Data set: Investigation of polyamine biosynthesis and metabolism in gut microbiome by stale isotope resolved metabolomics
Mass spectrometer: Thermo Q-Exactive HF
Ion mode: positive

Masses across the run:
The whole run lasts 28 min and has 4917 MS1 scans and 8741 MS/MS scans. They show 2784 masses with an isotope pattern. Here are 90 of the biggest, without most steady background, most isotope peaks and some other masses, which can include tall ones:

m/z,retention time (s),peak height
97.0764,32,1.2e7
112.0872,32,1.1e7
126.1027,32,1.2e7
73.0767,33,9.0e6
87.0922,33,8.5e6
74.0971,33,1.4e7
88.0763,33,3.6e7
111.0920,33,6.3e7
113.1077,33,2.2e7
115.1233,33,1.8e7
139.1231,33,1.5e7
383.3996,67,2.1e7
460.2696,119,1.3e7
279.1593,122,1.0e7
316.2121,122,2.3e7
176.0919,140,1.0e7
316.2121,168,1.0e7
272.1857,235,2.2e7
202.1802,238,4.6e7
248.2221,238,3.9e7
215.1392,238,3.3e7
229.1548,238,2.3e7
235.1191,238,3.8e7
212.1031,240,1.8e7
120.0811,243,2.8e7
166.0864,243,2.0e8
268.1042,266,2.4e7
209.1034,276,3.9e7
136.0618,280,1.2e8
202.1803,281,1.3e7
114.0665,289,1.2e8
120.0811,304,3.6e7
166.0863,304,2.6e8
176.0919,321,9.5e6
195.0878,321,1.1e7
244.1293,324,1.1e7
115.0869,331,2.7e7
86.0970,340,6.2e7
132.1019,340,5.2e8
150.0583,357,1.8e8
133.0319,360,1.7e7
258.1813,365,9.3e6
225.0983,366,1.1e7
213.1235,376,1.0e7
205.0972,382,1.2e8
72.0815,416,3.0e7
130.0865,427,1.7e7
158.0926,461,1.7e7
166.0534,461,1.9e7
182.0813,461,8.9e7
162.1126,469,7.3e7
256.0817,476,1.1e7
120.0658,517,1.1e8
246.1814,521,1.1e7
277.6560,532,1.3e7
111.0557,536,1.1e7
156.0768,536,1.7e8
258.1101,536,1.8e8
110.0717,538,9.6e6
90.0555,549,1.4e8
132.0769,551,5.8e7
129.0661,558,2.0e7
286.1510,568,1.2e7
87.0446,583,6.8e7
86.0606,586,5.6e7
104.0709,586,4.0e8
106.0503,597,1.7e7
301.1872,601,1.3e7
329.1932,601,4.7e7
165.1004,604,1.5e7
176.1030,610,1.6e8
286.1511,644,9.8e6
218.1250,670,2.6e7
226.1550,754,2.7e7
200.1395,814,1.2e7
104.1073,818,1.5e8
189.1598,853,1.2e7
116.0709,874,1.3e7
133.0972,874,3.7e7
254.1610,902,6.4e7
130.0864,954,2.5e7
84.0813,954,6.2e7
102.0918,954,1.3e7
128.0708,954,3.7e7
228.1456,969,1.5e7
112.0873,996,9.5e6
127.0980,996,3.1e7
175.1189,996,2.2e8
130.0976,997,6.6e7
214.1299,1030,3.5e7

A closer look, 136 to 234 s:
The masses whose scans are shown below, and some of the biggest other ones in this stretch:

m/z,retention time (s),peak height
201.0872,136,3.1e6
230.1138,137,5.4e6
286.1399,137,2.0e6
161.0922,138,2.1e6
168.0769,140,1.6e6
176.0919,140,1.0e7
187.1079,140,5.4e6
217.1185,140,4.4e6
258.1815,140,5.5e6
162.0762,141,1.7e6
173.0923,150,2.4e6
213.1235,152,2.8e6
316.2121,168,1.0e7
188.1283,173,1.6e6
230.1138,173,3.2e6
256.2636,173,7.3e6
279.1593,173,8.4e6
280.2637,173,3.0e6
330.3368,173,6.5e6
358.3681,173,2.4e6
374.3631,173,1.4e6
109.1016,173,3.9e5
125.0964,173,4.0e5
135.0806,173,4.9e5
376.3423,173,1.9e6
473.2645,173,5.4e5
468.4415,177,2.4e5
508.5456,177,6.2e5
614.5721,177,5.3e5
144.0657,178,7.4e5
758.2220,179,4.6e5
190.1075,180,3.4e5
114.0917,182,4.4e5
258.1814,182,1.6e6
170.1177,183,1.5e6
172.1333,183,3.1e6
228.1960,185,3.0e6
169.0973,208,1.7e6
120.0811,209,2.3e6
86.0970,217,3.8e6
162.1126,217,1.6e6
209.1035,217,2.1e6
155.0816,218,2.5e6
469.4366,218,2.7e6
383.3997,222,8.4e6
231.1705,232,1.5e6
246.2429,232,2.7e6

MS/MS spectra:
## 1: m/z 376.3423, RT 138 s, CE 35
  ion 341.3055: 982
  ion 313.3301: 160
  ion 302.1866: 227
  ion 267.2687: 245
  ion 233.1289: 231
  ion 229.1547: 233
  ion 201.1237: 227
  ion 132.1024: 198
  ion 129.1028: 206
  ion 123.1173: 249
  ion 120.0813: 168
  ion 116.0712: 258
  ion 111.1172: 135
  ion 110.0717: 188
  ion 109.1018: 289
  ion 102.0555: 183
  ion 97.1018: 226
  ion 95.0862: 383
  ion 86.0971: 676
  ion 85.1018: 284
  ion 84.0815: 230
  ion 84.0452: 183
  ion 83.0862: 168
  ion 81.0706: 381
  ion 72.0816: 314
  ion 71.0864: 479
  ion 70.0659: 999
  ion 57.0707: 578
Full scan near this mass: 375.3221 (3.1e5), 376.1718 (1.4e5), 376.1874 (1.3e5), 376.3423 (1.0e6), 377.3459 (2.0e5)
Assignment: Composition C21H46NO4+; not identified further. Confidence 1.00.
Peak formulas, by exact mass:
  m/z 341.3055 C21H41O3+
  m/z 267.2687 C18H35O+
  m/z 123.1173 C9H15+
  m/z 111.1172 C8H15+
  m/z 109.1018 C8H13+
  m/z 97.1018 C7H13+
  m/z 95.0862 C7H11+
  m/z 85.1018 C6H13+
  m/z 83.0862 C6H11+
  m/z 81.0706 C6H9+
  m/z 71.0864 C5H11+
  m/z 57.0707 C4H9+

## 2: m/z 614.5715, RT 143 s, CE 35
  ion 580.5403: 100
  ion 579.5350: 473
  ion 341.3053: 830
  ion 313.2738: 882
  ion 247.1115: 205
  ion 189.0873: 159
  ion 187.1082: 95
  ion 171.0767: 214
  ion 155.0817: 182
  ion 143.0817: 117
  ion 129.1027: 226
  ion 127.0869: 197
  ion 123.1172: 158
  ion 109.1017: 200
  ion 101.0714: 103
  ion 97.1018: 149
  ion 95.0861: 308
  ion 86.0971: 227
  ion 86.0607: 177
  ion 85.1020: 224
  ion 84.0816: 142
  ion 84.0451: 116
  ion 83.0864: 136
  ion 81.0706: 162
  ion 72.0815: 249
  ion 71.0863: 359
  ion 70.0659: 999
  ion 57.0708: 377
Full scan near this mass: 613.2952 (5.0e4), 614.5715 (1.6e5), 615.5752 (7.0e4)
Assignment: Composition C37H76NO5+; not identified further. Confidence 1.00.
Peak formulas, by exact mass:
  m/z 579.5350 C37H71O4+
  m/z 341.3053 C21H41O3+
  m/z 123.1172 C9H15+
  m/z 109.1017 C8H13+
  m/z 97.1018 C7H13+
  m/z 95.0861 C7H11+
  m/z 85.1020 C6H13+
  m/z 83.0864 C6H11+
  m/z 81.0706 C6H9+
  m/z 71.0863 C5H11+
  m/z 57.0708 C4H9+

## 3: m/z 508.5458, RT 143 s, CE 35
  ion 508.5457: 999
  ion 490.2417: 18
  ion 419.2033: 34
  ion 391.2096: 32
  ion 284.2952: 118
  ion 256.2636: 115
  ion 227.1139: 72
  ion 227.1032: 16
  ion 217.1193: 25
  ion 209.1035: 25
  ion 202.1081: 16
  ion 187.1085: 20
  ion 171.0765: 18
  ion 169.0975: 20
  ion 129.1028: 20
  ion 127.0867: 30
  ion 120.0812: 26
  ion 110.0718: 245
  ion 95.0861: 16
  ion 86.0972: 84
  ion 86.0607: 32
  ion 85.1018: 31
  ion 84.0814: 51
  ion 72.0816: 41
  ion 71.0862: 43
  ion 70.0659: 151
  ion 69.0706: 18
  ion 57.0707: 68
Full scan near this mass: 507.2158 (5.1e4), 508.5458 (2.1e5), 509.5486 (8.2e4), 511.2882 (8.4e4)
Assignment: Tentative composition C34H70NO+. Confidence 0.50.
Peak formulas, by exact mass:
  m/z 508.5457 precursor
  m/z 284.2952 C18H38NO+
  m/z 256.2636 C16H34NO+
  m/z 95.0861 C7H11+
  m/z 86.0972 C5H12N+
  m/z 86.0607 C4H8NO+
  m/z 85.1018 C6H13+
  m/z 84.0814 C5H10N+
  m/z 72.0816 C4H10N+
  m/z 71.0862 C5H11+
  m/z 70.0659 C4H8N+
  m/z 69.0706 C5H9+
  m/z 57.0707 C4H9+

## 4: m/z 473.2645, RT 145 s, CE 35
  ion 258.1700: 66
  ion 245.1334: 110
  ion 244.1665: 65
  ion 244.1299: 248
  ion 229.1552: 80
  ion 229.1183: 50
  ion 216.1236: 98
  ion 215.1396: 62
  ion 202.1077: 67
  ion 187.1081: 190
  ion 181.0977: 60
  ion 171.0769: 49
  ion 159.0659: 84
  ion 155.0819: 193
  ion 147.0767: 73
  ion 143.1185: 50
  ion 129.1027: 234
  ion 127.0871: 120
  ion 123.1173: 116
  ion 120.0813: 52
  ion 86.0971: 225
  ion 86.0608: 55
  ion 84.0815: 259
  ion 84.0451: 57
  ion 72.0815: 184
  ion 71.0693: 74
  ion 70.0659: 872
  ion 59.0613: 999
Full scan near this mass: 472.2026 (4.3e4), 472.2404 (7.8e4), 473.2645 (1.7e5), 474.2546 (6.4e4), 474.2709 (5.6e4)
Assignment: Small ions: 159.0659 C7H11O4+, 155.0819 C7H11N2O2+, 147.0767 C5H11N2O3+, 143.1185 C7H15N2O+, 129.1027 C6H13N2O+, 127.0871 C6H11N2O+, 123.1173 C9H15+, 120.0813 C8H10N+, 86.0971 C5H12N+, 86.0608 C4H8NO+, 84.0815 C5H10N+, 84.0451 C4H6NO+, 72.0815 C4H10N+, 70.0659 C4H8N+.

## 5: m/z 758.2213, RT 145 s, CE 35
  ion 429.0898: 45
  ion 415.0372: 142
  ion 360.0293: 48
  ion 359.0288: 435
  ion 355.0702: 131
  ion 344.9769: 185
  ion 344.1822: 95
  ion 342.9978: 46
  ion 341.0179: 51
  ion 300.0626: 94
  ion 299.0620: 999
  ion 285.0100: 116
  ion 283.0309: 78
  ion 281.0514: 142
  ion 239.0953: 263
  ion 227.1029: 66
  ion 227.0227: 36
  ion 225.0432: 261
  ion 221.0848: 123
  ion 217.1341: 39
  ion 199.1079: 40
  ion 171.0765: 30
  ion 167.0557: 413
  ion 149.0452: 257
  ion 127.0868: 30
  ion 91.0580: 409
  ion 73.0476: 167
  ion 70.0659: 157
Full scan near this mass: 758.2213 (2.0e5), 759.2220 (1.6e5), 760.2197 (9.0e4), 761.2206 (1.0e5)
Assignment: Small ions: 149.0452 C5H9O5+, 70.0659 C4H8N+.

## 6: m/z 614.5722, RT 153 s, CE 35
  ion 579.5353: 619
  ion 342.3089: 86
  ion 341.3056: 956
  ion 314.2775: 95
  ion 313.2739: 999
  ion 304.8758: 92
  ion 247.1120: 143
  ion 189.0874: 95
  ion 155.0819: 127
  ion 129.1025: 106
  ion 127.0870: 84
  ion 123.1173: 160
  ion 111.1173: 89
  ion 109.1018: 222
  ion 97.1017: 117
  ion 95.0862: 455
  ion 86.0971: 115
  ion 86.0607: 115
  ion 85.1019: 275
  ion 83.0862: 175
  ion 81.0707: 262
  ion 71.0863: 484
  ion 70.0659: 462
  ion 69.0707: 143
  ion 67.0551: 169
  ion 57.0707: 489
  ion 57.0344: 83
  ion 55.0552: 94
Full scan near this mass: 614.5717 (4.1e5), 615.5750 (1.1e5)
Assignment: Composition C37H76NO5+; not identified further. Confidence 0.99.
Peak formulas, by exact mass:
  m/z 579.5353 C37H71O4+
  m/z 341.3056 C21H41O3+
  m/z 313.2739 C19H37O3+
  m/z 123.1173 C9H15+
  m/z 111.1173 C8H15+
  m/z 109.1018 C8H13+
  m/z 97.1017 C7H13+
  m/z 95.0862 C7H11+
  m/z 85.1019 C6H13+
  m/z 83.0862 C6H11+
  m/z 81.0707 C6H9+
  m/z 71.0863 C5H11+
  m/z 69.0707 C5H9+
  m/z 67.0551 C5H7+
  m/z 57.0707 C4H9+
  m/z 57.0344 C3H5O+
  m/z 55.0552 C4H7+

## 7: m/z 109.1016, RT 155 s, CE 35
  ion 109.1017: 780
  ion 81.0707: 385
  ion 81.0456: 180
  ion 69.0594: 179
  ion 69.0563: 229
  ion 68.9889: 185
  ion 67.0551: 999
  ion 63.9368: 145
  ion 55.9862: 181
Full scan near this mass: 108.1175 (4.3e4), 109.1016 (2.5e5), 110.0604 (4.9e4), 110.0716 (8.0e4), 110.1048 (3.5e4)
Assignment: This mass peaks at the same time as that of scan 1, whose fragments include this mass, so it may be a piece formed before the scan. Without that clue: Tentative composition C8H13+. Confidence 0.51.
Peak formulas, by exact mass:
  m/z 109.1017 precursor
  m/z 81.0707 C6H9+
  m/z 67.0551 C5H7+

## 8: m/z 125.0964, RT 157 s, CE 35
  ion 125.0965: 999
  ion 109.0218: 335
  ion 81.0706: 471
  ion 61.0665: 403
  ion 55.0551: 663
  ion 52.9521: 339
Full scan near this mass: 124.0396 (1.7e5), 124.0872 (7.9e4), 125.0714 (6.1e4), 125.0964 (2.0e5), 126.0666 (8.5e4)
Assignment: Tentative composition C8H13O+. Confidence 0.54.
Chance of each structure for C8H12O [M+H]+:
  2,4-Octadienal, CCCC=CC=CC=O (28%)
  something else (72%)
Peak formulas, by exact mass:
  m/z 125.0965 precursor
  m/z 81.0706 C6H9+
  m/z 55.0551 C4H7+

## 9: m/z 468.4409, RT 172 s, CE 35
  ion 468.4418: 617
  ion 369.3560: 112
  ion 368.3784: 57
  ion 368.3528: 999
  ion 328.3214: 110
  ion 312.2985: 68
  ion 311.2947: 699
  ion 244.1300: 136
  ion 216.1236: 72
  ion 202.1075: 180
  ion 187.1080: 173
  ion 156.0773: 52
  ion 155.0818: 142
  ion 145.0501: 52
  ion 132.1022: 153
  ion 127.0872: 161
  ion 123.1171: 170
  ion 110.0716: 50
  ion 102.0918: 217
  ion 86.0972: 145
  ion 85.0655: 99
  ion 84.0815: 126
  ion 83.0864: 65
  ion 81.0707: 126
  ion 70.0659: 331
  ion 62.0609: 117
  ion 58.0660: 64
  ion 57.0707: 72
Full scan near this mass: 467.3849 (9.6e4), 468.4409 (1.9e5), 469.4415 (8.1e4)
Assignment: Tentative composition C29H58NO3+. Confidence 0.76.
Chance of each structure for C29H57NO3 [M+H]+:
  CCCCCCCCCCCCCCCCCC(=O)OCCN1C(C)(C)CC(O)CC1(C)C (19%)
  something else (81%)
Peak formulas, by exact mass:
  m/z 468.4418 precursor
  m/z 368.3528 C23H46NO2+
  m/z 328.3214 C20H42NO2+
  m/z 311.2947 C20H39O2+
  m/z 132.1022 C6H14NO2+
  m/z 123.1171 C9H15+
  m/z 102.0918 C5H12NO+
  m/z 86.0972 C5H12N+
  m/z 85.0655 C5H9O+
  m/z 84.0815 C5H10N+
  m/z 83.0864 C6H11+
  m/z 81.0707 C6H9+
  m/z 70.0659 C4H8N+
  m/z 62.0609 C2H8NO+
  m/z 58.0660 C3H8N+
  m/z 57.0707 C4H9+

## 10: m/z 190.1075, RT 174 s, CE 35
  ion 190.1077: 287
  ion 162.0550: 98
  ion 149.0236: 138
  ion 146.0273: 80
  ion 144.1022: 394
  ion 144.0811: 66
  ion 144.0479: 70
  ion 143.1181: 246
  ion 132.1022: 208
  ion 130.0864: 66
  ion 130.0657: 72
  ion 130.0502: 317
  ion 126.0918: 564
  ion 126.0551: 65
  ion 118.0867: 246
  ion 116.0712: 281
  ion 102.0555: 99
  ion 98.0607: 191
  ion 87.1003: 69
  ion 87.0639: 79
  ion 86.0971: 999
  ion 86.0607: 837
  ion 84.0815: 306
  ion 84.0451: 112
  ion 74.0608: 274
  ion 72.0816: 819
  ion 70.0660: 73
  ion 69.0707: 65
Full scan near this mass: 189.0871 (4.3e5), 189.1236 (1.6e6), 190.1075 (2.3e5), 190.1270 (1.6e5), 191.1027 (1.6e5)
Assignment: Composition C8H16NO4+; not identified further. Confidence 1.00. Class: Carboxylic acids and derivatives.
Peak formulas, by exact mass:
  m/z 190.1077 precursor
  m/z 144.1022 C7H14NO2+
  m/z 132.1022 C6H14NO2+
  m/z 130.0864 C6H12NO2+
  m/z 130.0502 C5H8NO3+
  m/z 126.0918 C7H12NO+
  m/z 126.0551 C6H8NO2+
  m/z 118.0867 C5H12NO2+
  m/z 116.0712 C5H10NO2+
  m/z 102.0555 C4H8NO2+
  m/z 98.0607 C5H8NO+
  m/z 86.0971 C5H12N+
  m/z 86.0607 C4H8NO+
  m/z 84.0815 C5H10N+
  m/z 84.0451 C4H6NO+
  m/z 74.0608 C3H8NO+
  m/z 72.0816 C4H10N+
  m/z 70.0660 C4H8N+
  m/z 69.0707 C5H9+

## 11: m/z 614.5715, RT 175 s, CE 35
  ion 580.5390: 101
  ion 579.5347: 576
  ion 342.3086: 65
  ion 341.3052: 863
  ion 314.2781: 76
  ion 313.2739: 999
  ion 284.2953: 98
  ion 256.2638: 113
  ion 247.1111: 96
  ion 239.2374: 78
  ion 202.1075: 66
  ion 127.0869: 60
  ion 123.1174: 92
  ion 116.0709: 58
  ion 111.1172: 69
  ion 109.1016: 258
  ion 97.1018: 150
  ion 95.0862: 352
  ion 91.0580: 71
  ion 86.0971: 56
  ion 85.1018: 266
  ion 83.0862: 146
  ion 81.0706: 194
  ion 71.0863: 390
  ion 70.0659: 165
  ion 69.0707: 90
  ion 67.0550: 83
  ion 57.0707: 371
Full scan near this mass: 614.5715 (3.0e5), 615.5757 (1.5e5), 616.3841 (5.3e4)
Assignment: Composition C37H76NO5+; not identified further. Confidence 1.00. Class: Glycerolipids.
Peak formulas, by exact mass:
  m/z 341.3052 C21H41O3+
  m/z 313.2739 C19H37O3+
  m/z 284.2953 C18H38NO+
  m/z 256.2638 C16H34NO+
  m/z 239.2374 C16H31O+
  m/z 202.1075 C9H16NO4+
  m/z 123.1174 C9H15+
  m/z 111.1172 C8H15+
  m/z 109.1016 C8H13+
  m/z 97.1018 C7H13+
  m/z 95.0862 C7H11+
  m/z 85.1018 C6H13+
  m/z 83.0862 C6H11+
  m/z 81.0706 C6H9+
  m/z 71.0863 C5H11+
  m/z 69.0707 C5H9+
  m/z 67.0550 C5H7+
  m/z 57.0707 C4H9+

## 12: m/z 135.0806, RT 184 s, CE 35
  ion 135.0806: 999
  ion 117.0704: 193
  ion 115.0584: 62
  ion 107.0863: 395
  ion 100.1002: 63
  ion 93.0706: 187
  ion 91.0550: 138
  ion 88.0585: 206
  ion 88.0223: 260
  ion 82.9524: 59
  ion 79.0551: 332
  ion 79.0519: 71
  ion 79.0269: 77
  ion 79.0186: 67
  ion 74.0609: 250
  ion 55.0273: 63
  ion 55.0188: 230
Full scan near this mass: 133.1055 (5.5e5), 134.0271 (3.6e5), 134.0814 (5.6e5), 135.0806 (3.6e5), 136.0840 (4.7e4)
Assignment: Composition C9H11O+; not identified further. Confidence 1.00.
Peak formulas, by exact mass:
  m/z 135.0806 precursor
  m/z 117.0704 C9H9+
  m/z 107.0863 C8H11+
  m/z 93.0706 C7H9+
  m/z 91.0550 C7H7+
  m/z 79.0551 C6H7+
  m/z 79.0186 C5H3O+
  m/z 55.0188 C3H3O+

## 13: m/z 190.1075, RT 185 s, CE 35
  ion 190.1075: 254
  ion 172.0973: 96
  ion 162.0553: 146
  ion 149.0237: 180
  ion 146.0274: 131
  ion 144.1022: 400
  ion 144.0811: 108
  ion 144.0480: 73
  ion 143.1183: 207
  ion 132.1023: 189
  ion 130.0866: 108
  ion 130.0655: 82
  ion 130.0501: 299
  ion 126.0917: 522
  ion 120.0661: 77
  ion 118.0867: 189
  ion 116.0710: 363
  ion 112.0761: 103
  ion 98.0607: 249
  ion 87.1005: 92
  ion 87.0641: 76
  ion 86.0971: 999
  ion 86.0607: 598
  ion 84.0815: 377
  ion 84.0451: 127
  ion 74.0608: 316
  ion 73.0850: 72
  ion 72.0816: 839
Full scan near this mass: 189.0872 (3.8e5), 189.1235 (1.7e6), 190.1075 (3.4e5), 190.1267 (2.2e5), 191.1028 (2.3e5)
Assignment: Composition C8H16NO4+; not identified further. Confidence 1.00.
Peak formulas, by exact mass:
  m/z 190.1075 precursor
  m/z 172.0973 C8H14NO3+
  m/z 144.1022 C7H14NO2+
  m/z 132.1023 C6H14NO2+
  m/z 130.0866 C6H12NO2+
  m/z 130.0501 C5H8NO3+
  m/z 126.0917 C7H12NO+
  m/z 120.0661 C4H10NO3+
  m/z 118.0867 C5H12NO2+
  m/z 116.0710 C5H10NO2+
  m/z 112.0761 C6H10NO+
  m/z 98.0607 C5H8NO+
  m/z 86.0971 C5H12N+
  m/z 86.0607 C4H8NO+
  m/z 84.0815 C5H10N+
  m/z 84.0451 C4H6NO+
  m/z 74.0608 C3H8NO+
  m/z 72.0816 C4H10N+

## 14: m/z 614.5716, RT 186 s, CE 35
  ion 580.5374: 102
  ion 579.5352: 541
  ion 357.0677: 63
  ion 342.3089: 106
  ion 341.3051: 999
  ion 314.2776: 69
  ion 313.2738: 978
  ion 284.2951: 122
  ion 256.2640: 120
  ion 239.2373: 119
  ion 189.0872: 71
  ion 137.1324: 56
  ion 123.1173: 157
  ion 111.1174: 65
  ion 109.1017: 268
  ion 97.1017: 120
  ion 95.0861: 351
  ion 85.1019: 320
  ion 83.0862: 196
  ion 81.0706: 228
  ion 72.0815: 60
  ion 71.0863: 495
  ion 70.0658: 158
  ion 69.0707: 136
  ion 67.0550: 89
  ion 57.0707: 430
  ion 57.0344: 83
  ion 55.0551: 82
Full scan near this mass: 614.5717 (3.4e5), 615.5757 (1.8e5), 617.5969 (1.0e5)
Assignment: Composition C37H76NO5+; not identified further. Confidence 1.00. Class: Glycerolipids.
Peak formulas, by exact mass:
  m/z 579.5352 C37H71O4+
  m/z 341.3051 C21H41O3+
  m/z 284.2951 C18H38NO+
  m/z 256.2640 C16H34NO+
  m/z 239.2373 C16H31O+
  m/z 137.1324 C10H17+
  m/z 123.1173 C9H15+
  m/z 111.1174 C8H15+
  m/z 109.1017 C8H13+
  m/z 97.1017 C7H13+
  m/z 95.0861 C7H11+
  m/z 85.1019 C6H13+
  m/z 83.0862 C6H11+
  m/z 81.0706 C6H9+
  m/z 71.0863 C5H11+
  m/z 69.0707 C5H9+
  m/z 67.0550 C5H7+
  m/z 57.0707 C4H9+
  m/z 57.0344 C3H5O+
  m/z 55.0551 C4H7+

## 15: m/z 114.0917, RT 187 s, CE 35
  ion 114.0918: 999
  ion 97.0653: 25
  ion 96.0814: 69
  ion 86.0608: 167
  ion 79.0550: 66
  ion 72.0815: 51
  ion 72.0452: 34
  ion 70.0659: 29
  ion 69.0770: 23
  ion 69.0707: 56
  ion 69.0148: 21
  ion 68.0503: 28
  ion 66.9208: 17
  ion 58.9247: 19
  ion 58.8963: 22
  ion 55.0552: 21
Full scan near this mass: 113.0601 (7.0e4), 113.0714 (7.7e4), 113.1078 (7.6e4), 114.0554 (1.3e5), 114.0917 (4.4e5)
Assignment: C6H12NO+; most likely C6H11NO as [M+H]+. No structure assigned. Confidence 0.91.
Chance of each structure for C6H11NO [M+H]+:
  Caprolactam, OC1=NCCCCC1 (39%)
  something else (61%)
Peak formulas, by exact mass:
  m/z 114.0918 precursor
  m/z 97.0653 C6H9O+
  m/z 96.0814 C6H10N+
  m/z 86.0608 C4H8NO+
  m/z 79.0550 C6H7+
  m/z 72.0815 C4H10N+
  m/z 72.0452 C3H6NO+
  m/z 70.0659 C4H8N+
  m/z 69.0707 C5H9+
  m/z 68.0503 C4H6N+
  m/z 55.0552 C4H7+

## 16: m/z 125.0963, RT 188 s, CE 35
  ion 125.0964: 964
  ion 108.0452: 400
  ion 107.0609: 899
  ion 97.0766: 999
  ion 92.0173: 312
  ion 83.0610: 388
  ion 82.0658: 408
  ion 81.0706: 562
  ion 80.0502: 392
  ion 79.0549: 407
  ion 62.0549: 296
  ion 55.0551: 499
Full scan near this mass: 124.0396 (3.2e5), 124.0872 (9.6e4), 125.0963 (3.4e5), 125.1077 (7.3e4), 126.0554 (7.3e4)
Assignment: Tentative composition C8H13O+.

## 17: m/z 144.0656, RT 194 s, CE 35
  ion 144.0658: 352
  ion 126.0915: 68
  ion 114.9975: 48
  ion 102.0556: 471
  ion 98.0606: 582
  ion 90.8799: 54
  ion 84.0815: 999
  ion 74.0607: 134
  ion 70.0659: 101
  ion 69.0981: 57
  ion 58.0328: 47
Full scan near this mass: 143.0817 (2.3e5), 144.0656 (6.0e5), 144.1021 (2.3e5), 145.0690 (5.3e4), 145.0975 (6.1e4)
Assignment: Composition C6H10NO3+; not identified further. Confidence 0.99.
Peak formulas, by exact mass:
  m/z 144.0658 precursor
  m/z 102.0556 C4H8NO2+
  m/z 98.0606 C5H8NO+
  m/z 74.0607 C3H8NO+
  m/z 70.0659 C4H8N+

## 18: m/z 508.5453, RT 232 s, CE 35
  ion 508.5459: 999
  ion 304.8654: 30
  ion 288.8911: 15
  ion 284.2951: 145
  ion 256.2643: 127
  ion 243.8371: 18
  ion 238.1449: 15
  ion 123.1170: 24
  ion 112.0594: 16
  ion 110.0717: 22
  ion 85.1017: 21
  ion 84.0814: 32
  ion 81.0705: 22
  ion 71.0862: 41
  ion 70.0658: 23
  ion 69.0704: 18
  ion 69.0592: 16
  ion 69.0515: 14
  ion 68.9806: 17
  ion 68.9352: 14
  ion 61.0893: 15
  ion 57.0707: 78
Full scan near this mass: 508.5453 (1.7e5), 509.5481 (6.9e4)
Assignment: C34H70NO+; most likely C34H69NO as [M+H]+. No structure assigned. Confidence 0.73.
Peak formulas, by exact mass:
  m/z 508.5459 precursor
  m/z 284.2951 C18H38NO+
  m/z 256.2643 C16H34NO+
  m/z 123.1170 C9H15+
  m/z 85.1017 C6H13+
  m/z 84.0814 C5H10N+
  m/z 81.0705 C6H9+
  m/z 71.0862 C5H11+
  m/z 70.0658 C4H8N+
  m/z 69.0704 C5H9+
  m/z 57.0707 C4H9+

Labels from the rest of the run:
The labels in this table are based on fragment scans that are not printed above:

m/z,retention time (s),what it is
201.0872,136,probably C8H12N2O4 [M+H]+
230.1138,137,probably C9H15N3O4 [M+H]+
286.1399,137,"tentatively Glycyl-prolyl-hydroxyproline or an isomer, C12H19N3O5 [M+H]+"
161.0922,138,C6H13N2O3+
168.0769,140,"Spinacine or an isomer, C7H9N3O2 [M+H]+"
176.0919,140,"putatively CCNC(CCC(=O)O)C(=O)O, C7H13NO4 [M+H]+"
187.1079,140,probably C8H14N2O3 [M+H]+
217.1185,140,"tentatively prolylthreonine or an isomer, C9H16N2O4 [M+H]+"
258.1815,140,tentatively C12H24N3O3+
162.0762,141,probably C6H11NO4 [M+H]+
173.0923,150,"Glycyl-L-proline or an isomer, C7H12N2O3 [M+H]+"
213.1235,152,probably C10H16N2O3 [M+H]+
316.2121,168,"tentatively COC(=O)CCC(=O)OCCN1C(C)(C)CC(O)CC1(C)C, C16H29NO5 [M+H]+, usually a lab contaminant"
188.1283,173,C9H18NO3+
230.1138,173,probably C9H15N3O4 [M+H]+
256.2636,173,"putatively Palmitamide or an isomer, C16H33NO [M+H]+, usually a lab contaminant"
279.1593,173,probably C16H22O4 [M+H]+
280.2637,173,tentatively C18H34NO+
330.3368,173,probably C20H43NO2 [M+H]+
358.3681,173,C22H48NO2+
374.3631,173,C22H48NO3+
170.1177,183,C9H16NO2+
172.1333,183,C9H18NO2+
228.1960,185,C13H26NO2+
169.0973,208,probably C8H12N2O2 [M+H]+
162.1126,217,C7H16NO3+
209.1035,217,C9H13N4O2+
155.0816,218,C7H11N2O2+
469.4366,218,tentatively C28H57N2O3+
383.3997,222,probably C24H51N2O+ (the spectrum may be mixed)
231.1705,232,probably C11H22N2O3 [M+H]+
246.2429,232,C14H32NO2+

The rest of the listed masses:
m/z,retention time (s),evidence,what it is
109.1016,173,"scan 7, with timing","C8H13+, probably an in-source fragment of the molecule that gives 376.3423 (C21H46NO4+)"
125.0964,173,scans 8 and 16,tentatively C8H13O+
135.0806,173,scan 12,C9H11O+
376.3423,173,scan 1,C21H46NO4+
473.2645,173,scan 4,unlabelled
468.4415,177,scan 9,tentatively C29H58NO3+
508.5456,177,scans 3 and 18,probably C34H69NO [M+H]+
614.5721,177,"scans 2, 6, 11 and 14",C37H76NO5+
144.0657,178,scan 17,C6H10NO3+
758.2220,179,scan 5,unlabelled
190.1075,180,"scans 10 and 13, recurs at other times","C8H16NO4+ (perhaps background, or a peak's tail)"
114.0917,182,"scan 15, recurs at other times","probably C6H11NO [M+H]+ (perhaps background, or a peak's tail)"
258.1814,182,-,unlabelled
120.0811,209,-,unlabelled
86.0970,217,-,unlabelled